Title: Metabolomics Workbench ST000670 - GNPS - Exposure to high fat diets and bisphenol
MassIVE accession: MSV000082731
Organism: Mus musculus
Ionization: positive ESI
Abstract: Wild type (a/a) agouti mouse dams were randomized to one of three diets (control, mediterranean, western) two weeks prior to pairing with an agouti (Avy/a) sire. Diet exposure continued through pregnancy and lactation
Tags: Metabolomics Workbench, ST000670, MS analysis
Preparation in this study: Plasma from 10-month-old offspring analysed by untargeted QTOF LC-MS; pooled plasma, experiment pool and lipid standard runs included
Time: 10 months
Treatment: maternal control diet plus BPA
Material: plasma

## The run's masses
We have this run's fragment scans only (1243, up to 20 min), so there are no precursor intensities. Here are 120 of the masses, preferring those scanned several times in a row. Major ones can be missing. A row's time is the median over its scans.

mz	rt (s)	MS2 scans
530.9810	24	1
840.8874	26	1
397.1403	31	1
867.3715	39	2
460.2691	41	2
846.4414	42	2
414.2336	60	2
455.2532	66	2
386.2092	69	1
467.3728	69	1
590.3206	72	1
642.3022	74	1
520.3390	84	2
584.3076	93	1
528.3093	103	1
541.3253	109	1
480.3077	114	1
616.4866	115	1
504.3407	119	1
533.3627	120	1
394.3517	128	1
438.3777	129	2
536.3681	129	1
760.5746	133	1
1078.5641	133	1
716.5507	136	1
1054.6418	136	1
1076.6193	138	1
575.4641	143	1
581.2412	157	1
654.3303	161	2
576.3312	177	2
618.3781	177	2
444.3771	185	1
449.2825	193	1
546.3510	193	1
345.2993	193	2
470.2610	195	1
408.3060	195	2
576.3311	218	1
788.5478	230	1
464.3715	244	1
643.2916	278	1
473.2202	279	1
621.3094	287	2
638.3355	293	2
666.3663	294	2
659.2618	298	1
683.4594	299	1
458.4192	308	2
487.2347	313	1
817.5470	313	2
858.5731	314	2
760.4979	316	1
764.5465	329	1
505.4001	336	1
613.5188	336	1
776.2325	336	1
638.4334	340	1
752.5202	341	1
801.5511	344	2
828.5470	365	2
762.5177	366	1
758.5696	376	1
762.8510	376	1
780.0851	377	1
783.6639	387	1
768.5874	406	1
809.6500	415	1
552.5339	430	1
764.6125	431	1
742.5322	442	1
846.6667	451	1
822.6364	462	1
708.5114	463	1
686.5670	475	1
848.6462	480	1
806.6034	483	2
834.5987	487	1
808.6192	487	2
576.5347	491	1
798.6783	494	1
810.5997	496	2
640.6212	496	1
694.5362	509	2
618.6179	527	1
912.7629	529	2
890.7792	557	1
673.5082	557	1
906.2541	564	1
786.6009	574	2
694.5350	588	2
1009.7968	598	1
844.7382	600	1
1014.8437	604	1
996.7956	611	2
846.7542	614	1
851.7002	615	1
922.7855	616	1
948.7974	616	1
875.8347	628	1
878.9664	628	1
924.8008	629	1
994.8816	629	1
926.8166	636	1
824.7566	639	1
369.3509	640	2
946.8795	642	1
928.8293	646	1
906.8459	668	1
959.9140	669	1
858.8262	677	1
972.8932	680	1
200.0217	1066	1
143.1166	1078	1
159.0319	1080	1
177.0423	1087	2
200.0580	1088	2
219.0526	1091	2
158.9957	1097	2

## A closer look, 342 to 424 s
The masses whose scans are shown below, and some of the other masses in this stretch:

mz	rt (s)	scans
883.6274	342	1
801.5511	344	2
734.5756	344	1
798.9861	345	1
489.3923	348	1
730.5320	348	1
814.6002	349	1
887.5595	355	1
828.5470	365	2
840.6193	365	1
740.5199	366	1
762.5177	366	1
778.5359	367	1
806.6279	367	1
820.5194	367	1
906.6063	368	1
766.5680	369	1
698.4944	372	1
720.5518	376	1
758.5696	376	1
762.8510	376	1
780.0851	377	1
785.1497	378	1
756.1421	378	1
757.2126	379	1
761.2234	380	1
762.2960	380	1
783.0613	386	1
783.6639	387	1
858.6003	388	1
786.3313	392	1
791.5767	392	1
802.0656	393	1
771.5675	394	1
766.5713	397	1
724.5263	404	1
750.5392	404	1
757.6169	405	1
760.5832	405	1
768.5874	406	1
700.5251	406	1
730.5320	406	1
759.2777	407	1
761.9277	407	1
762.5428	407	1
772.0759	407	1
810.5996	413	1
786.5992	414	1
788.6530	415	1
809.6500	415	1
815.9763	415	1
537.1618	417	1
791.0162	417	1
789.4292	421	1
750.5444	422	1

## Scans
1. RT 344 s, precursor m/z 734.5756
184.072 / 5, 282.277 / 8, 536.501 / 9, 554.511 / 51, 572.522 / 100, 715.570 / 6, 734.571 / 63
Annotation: Fragments: 572.522 C34H70NO5+, 554.511 C34H68NO4+, 536.501 C34H66NO3+, 282.277 C18H36NO+. Composition C40H80NO10+; not identified further. Class: Sphingolipids.

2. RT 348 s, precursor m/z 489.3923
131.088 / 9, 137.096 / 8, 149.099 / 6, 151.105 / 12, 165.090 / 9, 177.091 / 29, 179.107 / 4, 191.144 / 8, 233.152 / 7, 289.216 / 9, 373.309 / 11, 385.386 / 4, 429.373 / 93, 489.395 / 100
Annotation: Composition C31H53O4+; not identified further. A better scan would help confirm this.

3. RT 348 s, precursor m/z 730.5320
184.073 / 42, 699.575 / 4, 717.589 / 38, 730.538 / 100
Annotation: Ion formula probably C40H77NO8P+.

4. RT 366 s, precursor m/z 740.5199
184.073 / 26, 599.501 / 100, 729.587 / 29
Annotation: Composition C41H75NO8P+; not identified further.

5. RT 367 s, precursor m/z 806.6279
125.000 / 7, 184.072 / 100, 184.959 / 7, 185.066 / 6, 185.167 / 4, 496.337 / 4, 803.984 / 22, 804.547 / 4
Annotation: Fragments: 496.337 C24H51NO7P+, 184.072 C5H15NO4P+, 125.000 C2H6O4P+. Ion formula probably C44H89NO9P+.

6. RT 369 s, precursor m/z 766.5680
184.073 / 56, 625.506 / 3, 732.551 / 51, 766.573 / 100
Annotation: Ion formula probably C44H81NO7P+. A better scan would help confirm this.

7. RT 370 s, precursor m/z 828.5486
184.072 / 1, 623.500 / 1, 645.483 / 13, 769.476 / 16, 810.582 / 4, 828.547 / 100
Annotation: C46H80NNaO8P+; most likely C46H80NO8P as [M+Na]+. No structure assigned. Class: Glycerophospholipids.

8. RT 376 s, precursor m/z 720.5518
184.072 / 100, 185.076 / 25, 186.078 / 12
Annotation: [M+H]+ of PC 31:0, C39H78NO8P (rule-based lipid annotation). Only the total of carbons and double bonds is known.

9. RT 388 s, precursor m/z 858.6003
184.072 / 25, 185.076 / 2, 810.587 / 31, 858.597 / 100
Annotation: Lipid: PC 42:8 (C50H84NO8P, [M+H]+). Only the total of carbons and double bonds is known.

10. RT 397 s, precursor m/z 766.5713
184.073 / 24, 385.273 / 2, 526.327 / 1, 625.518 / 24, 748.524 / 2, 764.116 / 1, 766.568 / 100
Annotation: Peaks explained: 526.327 C28H49NO6P+, 184.073 C5H15NO4P+. ether phosphatidylcholine; PC O-36:5; C44H80NO7P; [M+H]+. Sum composition; the individual chains are not resolved.

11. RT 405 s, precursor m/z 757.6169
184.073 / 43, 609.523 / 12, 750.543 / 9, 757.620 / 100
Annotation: [M+H]+ of SM 38:2;O2, C43H85N2O6P (rule-based lipid annotation). Only the total of carbons and double bonds is known.

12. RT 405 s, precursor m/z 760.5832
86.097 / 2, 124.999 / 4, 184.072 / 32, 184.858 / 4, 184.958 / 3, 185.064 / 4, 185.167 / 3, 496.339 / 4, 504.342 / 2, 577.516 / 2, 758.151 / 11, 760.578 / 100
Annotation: Assigned ions: 496.339 C24H51NO7P+, 184.072 C5H15NO4P+, 124.999 C2H6O4P+. phosphatidylcholine; PC 34:1; C42H82NO8P; [M+H]+. Only the total of carbons and double bonds is known.

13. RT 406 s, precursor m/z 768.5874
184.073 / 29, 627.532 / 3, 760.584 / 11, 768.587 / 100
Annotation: Fragments: 627.532 C41H71O4+, 184.073 C5H15NO4P+. [M+H]+ of PC O-36:4, C44H82NO7P (rule-based lipid annotation).

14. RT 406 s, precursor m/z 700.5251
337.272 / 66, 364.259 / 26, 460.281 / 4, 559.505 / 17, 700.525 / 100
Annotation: Fragment formulas: 559.505 C37H67O3+, 460.281 C23H43NO6P+, 364.259 C18H39NO4P+, 337.272 C21H37O3+. Composition C39H75NO7P+; not identified further.

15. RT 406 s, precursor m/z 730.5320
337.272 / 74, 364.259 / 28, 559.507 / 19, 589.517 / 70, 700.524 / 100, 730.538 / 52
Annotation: Fragments: 700.524 C39H75NO7P+, 589.517 C38H69O4+, 559.507 C37H67O3+, 364.259 C18H39NO4P+, 337.272 C21H37O3+. C40H77NO8P+; most likely C40H76NO8P as [M+H]+. No structure assigned.

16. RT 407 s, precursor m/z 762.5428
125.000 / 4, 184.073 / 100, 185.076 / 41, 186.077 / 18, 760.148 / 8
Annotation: Assigned product ions: 184.073 C5H15NO4P+, 125.000 C2H6O4P+. Lipid: PC O-36:7 (C44H76NO7P, [M+H]+).

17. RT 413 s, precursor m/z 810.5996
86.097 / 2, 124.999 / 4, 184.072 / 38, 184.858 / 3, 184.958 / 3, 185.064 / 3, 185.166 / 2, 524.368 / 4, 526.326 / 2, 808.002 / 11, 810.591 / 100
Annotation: Fragments: 526.326 C28H49NO6P+, 524.368 C26H55NO7P+, 184.072 C5H15NO4P+, 124.999 C2H6O4P+, 86.097 C5H12N+. Lipid: PC 38:4 (C46H84NO8P, [M+H]+).

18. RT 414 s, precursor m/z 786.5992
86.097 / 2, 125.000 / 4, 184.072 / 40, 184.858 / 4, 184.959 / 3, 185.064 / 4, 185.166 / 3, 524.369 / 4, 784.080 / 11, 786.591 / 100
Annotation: Assigned ions: 524.369 C26H55NO7P+, 184.072 C5H15NO4P+, 125.000 C2H6O4P+. phosphatidylcholine; PC 36:2; C44H84NO8P; [M+H]+. Sum composition; the individual chains are not resolved.

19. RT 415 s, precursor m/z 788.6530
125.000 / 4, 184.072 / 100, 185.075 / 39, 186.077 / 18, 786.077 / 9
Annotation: Peaks explained: 184.072 C5H15NO4P+, 125.000 C2H6O4P+. Level 3: PC O-37:1 | C45H90NO7P | [M+H]+.

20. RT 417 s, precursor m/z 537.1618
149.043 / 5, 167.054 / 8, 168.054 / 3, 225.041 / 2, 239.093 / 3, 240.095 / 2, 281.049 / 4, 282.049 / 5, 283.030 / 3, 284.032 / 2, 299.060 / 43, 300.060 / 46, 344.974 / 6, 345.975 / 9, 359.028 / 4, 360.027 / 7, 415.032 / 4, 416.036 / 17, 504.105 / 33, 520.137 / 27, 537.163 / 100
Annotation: Likely siloxane background ion.

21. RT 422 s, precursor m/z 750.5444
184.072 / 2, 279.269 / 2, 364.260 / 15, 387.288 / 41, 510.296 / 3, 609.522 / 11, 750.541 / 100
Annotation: Fragment formulas: 510.296 C27H45NO6P+, 387.288 C25H39O3+, 364.260 C18H39NO4P+, 184.072 C5H15NO4P+. C43H77NO7P+; most likely C43H76NO7P as [M+H]+. No structure assigned.

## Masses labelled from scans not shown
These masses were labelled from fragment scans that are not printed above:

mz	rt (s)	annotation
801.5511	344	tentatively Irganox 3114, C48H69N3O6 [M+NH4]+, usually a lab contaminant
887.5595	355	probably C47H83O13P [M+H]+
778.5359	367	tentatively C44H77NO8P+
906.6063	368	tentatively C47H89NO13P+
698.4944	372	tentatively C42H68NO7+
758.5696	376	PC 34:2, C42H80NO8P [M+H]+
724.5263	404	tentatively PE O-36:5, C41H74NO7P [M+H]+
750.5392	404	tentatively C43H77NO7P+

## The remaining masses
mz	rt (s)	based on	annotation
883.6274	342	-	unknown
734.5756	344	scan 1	C40H80NO10+
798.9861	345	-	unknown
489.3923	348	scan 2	probably C31H53O4+
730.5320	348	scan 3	tentatively C40H77NO8P+
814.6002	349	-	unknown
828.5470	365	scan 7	probably C46H80NO8P [M+Na]+
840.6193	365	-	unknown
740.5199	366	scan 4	C41H75NO8P+
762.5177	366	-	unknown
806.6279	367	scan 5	tentatively C44H89NO9P+
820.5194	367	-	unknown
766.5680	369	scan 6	tentatively C44H81NO7P+
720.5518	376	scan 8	PC 31:0, C39H78NO8P [M+H]+
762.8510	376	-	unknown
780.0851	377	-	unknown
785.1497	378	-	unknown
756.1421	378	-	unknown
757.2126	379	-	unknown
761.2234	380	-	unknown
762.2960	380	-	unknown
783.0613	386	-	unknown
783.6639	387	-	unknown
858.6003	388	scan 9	PC 42:8, C50H84NO8P [M+H]+
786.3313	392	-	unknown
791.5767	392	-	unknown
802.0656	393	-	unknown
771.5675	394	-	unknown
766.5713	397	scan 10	PC O-36:5, C44H80NO7P [M+H]+
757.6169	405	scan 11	SM 38:2;O2, C43H85N2O6P [M+H]+
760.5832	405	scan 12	PC 34:1, C42H82NO8P [M+H]+
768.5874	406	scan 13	PC O-36:4, C44H82NO7P [M+H]+
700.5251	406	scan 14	C39H75NO7P+
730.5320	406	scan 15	probably C40H76NO8P [M+H]+
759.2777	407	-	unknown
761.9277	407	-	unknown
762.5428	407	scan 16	PC O-36:7, C44H76NO7P [M+H]+
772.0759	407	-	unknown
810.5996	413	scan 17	PC 38:4, C46H84NO8P [M+H]+
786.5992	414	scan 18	PC 36:2, C44H84NO8P [M+H]+
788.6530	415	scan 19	PC O-37:1, C45H90NO7P [M+H]+
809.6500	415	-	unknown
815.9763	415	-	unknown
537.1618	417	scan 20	probably a siloxane background ion
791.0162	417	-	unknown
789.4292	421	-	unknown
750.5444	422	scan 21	probably C43H76NO7P [M+H]+